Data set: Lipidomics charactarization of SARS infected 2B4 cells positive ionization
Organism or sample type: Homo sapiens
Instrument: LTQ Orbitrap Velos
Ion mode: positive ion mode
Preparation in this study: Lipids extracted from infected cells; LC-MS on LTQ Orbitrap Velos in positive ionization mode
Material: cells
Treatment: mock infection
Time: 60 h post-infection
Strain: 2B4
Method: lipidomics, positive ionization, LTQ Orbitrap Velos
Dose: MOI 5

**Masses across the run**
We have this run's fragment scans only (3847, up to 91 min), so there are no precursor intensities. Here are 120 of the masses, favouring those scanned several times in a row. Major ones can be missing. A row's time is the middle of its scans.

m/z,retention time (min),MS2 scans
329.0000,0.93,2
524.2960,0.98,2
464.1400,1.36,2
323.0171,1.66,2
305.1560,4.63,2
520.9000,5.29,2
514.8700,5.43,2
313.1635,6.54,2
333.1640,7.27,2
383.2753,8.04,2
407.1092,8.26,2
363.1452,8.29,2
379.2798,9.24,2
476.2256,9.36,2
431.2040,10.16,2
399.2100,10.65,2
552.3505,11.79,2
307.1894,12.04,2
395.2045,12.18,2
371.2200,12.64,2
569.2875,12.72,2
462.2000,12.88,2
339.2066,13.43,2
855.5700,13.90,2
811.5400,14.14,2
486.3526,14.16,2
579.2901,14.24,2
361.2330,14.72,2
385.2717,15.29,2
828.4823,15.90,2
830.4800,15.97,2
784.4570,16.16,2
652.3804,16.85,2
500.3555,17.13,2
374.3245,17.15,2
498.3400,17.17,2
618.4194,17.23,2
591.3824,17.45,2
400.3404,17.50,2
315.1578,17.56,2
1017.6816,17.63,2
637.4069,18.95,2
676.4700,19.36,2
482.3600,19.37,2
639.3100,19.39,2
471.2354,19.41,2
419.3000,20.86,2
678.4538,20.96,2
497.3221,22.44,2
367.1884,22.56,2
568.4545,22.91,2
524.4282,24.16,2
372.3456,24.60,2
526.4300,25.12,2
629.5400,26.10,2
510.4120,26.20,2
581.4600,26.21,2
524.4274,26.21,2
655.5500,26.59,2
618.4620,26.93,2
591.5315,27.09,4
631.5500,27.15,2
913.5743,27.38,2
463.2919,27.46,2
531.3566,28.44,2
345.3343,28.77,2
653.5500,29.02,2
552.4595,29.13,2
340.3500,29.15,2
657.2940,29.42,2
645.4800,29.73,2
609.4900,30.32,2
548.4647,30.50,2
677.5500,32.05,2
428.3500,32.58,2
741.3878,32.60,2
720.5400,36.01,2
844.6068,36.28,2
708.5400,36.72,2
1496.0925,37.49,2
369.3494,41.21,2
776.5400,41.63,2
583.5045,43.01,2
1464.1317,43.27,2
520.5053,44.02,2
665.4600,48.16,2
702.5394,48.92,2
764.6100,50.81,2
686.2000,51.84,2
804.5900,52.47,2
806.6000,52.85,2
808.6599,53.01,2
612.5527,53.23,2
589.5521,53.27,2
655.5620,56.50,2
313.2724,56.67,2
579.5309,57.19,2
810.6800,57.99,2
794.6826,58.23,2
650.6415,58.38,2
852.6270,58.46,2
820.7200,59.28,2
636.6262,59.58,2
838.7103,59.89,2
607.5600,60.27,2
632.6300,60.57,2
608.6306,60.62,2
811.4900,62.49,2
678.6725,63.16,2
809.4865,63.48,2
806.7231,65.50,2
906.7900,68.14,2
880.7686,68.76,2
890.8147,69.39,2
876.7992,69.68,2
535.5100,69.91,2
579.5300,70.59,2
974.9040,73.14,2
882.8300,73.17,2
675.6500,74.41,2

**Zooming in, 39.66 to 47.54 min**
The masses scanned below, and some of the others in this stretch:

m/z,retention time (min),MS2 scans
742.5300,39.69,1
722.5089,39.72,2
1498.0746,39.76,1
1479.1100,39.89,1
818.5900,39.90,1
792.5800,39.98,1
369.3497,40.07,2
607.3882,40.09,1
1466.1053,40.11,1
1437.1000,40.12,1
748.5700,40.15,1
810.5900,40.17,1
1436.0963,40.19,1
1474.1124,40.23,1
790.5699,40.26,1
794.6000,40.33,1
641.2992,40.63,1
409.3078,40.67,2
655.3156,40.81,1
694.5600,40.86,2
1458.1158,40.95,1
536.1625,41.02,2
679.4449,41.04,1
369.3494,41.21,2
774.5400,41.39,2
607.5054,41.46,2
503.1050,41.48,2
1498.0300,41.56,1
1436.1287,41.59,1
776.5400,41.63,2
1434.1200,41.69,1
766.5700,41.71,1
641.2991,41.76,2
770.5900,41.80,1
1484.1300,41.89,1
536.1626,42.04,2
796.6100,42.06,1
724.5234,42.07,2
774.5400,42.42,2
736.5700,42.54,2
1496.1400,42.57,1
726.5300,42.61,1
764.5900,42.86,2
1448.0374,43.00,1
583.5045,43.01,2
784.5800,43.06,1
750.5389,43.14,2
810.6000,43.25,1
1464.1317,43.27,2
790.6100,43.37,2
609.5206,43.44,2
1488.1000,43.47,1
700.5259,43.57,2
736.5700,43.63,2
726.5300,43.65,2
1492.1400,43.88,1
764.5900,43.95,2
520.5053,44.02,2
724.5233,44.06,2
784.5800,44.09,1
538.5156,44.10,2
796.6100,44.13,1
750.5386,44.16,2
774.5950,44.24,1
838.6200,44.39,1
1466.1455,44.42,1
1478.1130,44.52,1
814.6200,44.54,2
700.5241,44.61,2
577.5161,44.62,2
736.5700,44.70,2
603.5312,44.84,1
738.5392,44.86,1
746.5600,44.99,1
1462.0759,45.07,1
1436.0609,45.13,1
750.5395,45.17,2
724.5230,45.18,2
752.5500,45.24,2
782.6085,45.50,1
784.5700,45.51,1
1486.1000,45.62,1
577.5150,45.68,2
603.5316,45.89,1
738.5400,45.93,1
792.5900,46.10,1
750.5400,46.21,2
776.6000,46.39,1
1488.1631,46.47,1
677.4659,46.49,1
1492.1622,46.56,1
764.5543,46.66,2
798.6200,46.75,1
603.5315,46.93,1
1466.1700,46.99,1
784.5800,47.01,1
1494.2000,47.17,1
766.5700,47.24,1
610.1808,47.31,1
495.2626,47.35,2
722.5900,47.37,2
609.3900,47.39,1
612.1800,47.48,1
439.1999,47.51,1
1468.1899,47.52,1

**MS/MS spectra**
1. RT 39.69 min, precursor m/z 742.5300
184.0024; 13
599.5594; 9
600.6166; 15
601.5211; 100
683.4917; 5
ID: Tentative composition C39H78NNaO8P+. This scan alone may not settle the call.

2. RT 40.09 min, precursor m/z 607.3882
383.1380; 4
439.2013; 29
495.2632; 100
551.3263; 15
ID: C38H56O4P+; most likely C38H55O4P as [M+H]+. No structure assigned. Confidence 0.88. Class: Organic phosphoric acids and derivatives.
Fragment ions: m/z 551.3263 C34H48O4P+ loss of C4H8 | m/z 495.2632 C30H40O4P+ | m/z 439.2013 C26H32O4P+ | m/z 383.1380 C22H24O4P+
Possible structures for C38H55O4P [M+H]+ (probability): 0.16 CC(C)(C)c1ccc(OP(=O)(Oc2ccc(C(C)(C)C)cc2C(C)(C)C)Oc2ccc(C(C)(C)C)cc2C(C)(C)C)cc1 (in silico) | 0.04 (2-tert-butylphenyl) bis(2,4-ditert-butylphenyl) phosphate, CC(C)(C)c1ccc(OP(=O)(Oc2ccccc2C(C)(C)C)Oc2ccc(C(C)(C)C)cc2C(C)(C)C)c(C(C)(C)C)c1 | 0.80 not listed

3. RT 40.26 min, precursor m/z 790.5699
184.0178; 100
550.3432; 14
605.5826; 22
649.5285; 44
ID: Tentative composition C46H81NO7P+. This scan alone may not settle the call. Some main peaks are unassigned, so the spectrum may be mixed.

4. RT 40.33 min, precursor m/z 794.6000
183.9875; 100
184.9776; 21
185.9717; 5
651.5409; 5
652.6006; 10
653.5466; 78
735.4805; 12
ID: Tentative composition C46H85NO7P+.

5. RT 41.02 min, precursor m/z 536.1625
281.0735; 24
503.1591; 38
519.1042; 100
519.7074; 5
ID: Reads as siloxane background ion. This scan alone may not settle the call. Confidence 0.93.

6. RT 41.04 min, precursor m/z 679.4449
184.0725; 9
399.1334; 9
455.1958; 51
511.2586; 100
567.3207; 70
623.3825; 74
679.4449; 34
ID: C42H64O5P+; most likely C42H63O5P as [M+H]+. No structure assigned. Confidence 0.81. Class: Organic phosphoric acids and derivatives.
Fragment ions: m/z 679.4449 C42H64O5P+ (precursor) | m/z 623.3825 C38H56O5P+ loss of C4H8 | m/z 567.3207 C34H48O5P+ | m/z 511.2586 C30H40O5P+ | m/z 455.1958 C26H32O5P+ | m/z 399.1334 C22H24O5P+

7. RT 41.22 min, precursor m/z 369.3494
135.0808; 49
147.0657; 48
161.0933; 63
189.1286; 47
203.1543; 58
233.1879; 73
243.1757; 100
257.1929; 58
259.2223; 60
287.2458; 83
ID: The ion is C27H45+. This scan alone may not settle the call. Some main peaks are unassigned, so the spectrum may be mixed.

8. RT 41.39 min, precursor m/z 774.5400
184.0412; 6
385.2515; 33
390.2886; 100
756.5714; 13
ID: Tentative composition C45H77NO7P+. This scan alone may not settle the call. Confidence 0.88.
Fragment ions: m/z 385.2515 C28H33O+

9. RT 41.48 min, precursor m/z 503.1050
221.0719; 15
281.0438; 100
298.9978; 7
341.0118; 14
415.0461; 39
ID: Reads as siloxane background ion. This scan alone may not settle the call. Confidence 0.93.

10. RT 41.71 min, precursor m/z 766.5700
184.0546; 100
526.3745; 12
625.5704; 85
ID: The ion is C44H81NO7P+. This scan alone may not settle the call. Some main peaks are unassigned, so the spectrum may be mixed.

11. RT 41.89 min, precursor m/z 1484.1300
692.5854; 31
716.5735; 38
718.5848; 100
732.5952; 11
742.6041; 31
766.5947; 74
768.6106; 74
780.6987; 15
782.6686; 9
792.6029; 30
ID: Tentative composition C84H161N2O14P2+. This ion alone may not settle the call. Some main peaks are unassigned, so the spectrum may be mixed.

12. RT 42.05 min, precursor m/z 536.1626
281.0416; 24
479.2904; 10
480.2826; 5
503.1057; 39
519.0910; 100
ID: Reads as siloxane background ion. This scan alone may not settle the call. Confidence 0.93.

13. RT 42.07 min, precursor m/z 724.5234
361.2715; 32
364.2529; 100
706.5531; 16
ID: The ion is C41H75NO7P+. This scan alone may not settle the call.

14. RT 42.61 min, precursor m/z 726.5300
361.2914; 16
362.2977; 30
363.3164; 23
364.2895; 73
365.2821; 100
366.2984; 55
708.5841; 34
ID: Tentative composition C41H75NO7P+. What was isolated is the M+2 isotope of that ion. Confidence 0.52.

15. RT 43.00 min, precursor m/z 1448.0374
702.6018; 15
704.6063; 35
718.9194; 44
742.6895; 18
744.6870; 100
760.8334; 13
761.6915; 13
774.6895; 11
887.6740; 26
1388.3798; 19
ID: Tentative composition C82H149N2O14P2+. This ion alone may not settle the call. Some main peaks are unassigned, so the spectrum may be mixed.

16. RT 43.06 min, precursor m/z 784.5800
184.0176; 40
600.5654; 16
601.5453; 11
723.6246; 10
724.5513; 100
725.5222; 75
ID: Tentative composition C44H83NO8P+. This scan alone may not settle the call. Some main peaks are unassigned, so the spectrum may be mixed.

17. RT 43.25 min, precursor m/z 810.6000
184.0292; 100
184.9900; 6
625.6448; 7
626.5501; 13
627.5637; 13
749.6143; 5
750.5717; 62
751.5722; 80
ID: Tentative composition C46H85NO8P+. This scan alone may not settle the call. Some main peaks are unassigned, so the spectrum may be mixed.

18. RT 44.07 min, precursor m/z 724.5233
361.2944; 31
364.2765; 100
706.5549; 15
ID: The ion is C41H75NO7P+. Confidence 0.95. Class: Glycerophospholipids. This scan alone may not settle the call.

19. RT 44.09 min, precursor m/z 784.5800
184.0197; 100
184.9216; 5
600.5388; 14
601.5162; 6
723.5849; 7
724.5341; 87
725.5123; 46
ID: Tentative composition C44H83NO8P+. This scan alone may not settle the call.

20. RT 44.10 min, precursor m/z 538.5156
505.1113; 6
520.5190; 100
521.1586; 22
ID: The ion is C34H68NO3+. This scan alone may not settle the call. Some main peaks are unassigned, so the spectrum may be mixed.

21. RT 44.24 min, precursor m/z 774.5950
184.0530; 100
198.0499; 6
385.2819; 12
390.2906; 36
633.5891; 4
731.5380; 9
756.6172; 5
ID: Tentative composition C43H85NO8P+.

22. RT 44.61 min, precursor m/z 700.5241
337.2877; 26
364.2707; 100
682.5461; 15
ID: The ion is C39H75NO7P+. Confidence 0.97. Class: Glycerophospholipids. This scan alone may not settle the call.
Fragment ions: m/z 337.2877 C25H37+

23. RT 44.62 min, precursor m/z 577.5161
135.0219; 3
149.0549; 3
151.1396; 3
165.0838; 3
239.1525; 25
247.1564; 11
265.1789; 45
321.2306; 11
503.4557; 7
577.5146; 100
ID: The ion is C37H69O4+. This scan alone may not settle the call.

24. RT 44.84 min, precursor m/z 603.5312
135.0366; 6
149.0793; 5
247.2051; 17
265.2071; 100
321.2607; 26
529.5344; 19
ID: Tentative composition C39H71O4+. This scan alone may not settle the call.

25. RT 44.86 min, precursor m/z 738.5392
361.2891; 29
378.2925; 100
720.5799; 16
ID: Tentative composition C42H77NO7P+. This scan alone may not settle the call.

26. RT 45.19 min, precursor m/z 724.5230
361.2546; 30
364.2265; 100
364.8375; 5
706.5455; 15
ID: The ion is C41H75NO7P+. Confidence 0.97. Class: Glycerophospholipids. This scan alone may not settle the call.
Fragment ions: m/z 364.2265 C24H30NO2+

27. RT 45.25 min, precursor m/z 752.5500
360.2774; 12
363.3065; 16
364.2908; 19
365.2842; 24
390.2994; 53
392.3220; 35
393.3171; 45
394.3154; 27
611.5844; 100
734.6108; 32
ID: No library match. No confident formula.

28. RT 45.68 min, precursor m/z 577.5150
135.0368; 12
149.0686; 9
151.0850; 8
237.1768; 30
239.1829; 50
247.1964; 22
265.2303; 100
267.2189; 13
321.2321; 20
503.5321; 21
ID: Tentative composition C37H69O4+. This scan alone may not settle the call.

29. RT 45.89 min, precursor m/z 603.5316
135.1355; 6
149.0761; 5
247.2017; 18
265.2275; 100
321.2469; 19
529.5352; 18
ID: Tentative composition C39H71O4+. Some main peaks are unassigned, so the spectrum may be mixed.

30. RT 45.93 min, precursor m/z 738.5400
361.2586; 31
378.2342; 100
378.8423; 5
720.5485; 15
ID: Tentatively the lipid PC 34:3 (C42H78NO8P, [M+H-H2O]+). Confidence 0.50.

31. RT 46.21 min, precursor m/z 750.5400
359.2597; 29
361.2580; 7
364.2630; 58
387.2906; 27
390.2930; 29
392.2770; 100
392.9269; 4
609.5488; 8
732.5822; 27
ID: Tentative composition C43H77NO7P+. Confidence 0.66.
Fragment ions: m/z 392.2770 C23H38NO4+ | m/z 387.2906 C28H37N+• | m/z 364.2630 C25H34NO+ | m/z 359.2597 C26H33N+•

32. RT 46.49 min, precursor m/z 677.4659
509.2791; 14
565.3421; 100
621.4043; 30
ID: Tentative composition C43H66O4P+. Confidence 0.52.
Fragment ions: m/z 621.4043 C39H58O4P+ loss of C4H8 | m/z 565.3421 C35H50O4P+ | m/z 509.2791 C31H42O4P+

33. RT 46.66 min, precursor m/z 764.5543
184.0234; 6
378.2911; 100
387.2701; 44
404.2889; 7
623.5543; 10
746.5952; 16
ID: Tentative composition C44H79NO7P+. Confidence 0.78. Class: Glycerophospholipids. This scan alone may not settle the call.
Fragment ions: m/z 404.2889 C21H43NO4P+

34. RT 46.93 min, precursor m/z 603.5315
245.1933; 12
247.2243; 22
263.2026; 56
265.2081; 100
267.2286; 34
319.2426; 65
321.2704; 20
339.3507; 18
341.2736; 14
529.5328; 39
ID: Tentative composition C39H71O4+.

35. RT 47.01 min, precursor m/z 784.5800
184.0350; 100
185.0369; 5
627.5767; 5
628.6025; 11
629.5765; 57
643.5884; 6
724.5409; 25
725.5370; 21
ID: Tentatively the lipid PC 36:3 (C44H82NO8P, [M+H]+). Confidence 0.57.
Fragment ions: m/z 628.6025 C42H78NO2+ | m/z 184.0350 C8H8O5+•

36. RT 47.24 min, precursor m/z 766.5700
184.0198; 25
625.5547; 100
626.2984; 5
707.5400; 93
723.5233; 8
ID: Tentative composition C44H81NO7P+. This scan alone may not settle the call.

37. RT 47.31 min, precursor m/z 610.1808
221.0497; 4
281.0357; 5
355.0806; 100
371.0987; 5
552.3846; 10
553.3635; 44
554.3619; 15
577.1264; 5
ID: Reads as siloxane background ion. This scan alone may not settle the call. Confidence 0.93.

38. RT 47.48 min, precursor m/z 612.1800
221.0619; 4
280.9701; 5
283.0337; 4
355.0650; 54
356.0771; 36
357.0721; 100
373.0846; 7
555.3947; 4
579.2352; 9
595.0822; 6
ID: Reads as siloxane background ion. This scan alone may not settle the call. Confidence 0.93.

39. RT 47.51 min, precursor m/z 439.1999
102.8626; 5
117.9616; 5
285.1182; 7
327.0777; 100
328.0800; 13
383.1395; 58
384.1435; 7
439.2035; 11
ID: C26H32O4P+; most likely C26H31O4P as [M+H]+. No structure assigned. Confidence 0.78.
Fragment ions: m/z 439.2035 C26H32O4P+ (precursor) | m/z 383.1395 C22H24O4P+ loss of C4H8 | m/z 327.0777 C18H16O4P+

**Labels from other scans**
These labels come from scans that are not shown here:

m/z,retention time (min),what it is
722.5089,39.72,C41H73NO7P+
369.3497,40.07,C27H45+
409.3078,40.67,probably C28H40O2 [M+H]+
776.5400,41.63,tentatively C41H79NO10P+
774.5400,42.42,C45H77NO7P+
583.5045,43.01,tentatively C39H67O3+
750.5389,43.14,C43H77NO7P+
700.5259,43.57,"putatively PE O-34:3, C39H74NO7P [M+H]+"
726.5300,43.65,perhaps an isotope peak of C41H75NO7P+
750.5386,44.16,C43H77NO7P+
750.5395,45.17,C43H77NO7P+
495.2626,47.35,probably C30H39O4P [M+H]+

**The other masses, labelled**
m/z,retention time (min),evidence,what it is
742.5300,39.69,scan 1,tentatively C39H78NNaO8P+
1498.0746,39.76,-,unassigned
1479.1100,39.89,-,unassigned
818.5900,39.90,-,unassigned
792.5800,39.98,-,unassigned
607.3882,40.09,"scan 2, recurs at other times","probably C38H55O4P [M+H]+ (perhaps background, or a peak's tail)"
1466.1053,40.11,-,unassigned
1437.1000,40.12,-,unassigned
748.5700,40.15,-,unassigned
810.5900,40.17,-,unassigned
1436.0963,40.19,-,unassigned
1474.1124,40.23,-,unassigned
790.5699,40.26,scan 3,tentatively C46H81NO7P+ (the spectrum may be mixed)
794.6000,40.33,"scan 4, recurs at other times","tentatively C46H85NO7P+ (perhaps background, or a peak's tail)"
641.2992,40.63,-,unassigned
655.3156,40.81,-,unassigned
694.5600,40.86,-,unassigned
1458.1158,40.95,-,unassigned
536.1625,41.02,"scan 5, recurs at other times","probably a siloxane background ion (perhaps background, or a peak's tail)"
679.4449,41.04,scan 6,probably C42H63O5P [M+H]+
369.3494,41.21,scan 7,probably C27H45+ (the spectrum may be mixed)
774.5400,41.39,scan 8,tentatively C45H77NO7P+
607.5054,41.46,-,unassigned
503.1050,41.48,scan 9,probably a siloxane background ion
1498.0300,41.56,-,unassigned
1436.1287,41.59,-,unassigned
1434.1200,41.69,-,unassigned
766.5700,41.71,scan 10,probably C44H81NO7P+ (the spectrum may be mixed)
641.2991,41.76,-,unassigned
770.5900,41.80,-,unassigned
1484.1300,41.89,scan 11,tentatively C84H161N2O14P2+ (the spectrum may be mixed)
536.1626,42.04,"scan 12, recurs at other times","probably a siloxane background ion (perhaps background, or a peak's tail)"
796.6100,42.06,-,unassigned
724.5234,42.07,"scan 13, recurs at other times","probably C41H75NO7P+ (perhaps background, or a peak's tail)"
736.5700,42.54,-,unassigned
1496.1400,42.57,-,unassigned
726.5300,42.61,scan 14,perhaps an isotope peak of C41H75NO7P+
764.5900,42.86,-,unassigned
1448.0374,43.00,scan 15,tentatively C82H149N2O14P2+ (the spectrum may be mixed)
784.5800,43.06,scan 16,tentatively C44H83NO8P+ (the spectrum may be mixed)
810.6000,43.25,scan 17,tentatively C46H85NO8P+ (the spectrum may be mixed)
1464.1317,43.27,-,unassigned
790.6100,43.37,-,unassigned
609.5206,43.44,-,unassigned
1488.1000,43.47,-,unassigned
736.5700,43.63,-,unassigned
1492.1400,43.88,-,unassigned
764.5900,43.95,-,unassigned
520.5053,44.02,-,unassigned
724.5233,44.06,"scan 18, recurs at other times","probably C41H75NO7P+ (perhaps background, or a peak's tail)"
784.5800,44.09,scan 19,tentatively C44H83NO8P+
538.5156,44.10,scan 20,probably C34H68NO3+ (the spectrum may be mixed)
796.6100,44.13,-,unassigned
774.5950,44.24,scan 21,tentatively C43H85NO8P+
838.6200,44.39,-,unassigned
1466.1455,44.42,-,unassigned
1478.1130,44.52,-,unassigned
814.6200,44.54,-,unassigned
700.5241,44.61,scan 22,probably C39H75NO7P+
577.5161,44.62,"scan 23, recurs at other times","probably C37H69O4+ (perhaps background, or a peak's tail)"
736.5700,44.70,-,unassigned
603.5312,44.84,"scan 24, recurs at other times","tentatively C39H71O4+ (perhaps background, or a peak's tail)"
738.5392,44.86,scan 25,tentatively C42H77NO7P+
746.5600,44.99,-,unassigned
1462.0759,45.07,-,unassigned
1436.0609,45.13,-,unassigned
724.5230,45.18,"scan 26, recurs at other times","probably C41H75NO7P+ (perhaps background, or a peak's tail)"
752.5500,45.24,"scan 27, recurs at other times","unassigned (perhaps background, or a peak's tail)"
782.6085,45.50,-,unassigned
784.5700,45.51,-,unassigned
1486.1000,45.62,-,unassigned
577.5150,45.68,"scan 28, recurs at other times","tentatively C37H69O4+ (perhaps background, or a peak's tail)"
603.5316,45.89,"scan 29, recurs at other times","tentatively C39H71O4+ (the spectrum may be mixed) (perhaps background, or a peak's tail)"
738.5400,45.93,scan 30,"tentatively PC 34:3, C42H78NO8P [M+H-H2O]+"
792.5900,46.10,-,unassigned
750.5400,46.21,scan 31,tentatively C43H77NO7P+
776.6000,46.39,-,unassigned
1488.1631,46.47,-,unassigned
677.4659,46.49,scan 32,tentatively C43H66O4P+
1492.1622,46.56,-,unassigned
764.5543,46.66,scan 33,tentatively C44H79NO7P+
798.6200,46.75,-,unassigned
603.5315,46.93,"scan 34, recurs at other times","tentatively C39H71O4+ (perhaps background, or a peak's tail)"
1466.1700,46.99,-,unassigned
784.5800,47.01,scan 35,"tentatively PC 36:3, C44H82NO8P [M+H]+"
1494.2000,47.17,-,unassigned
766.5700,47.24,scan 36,tentatively C44H81NO7P+
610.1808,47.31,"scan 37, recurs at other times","probably a siloxane background ion (perhaps background, or a peak's tail)"
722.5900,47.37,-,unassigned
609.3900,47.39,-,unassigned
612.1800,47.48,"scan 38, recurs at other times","probably a siloxane background ion (perhaps background, or a peak's tail)"
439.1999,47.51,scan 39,probably C26H31O4P [M+H]+
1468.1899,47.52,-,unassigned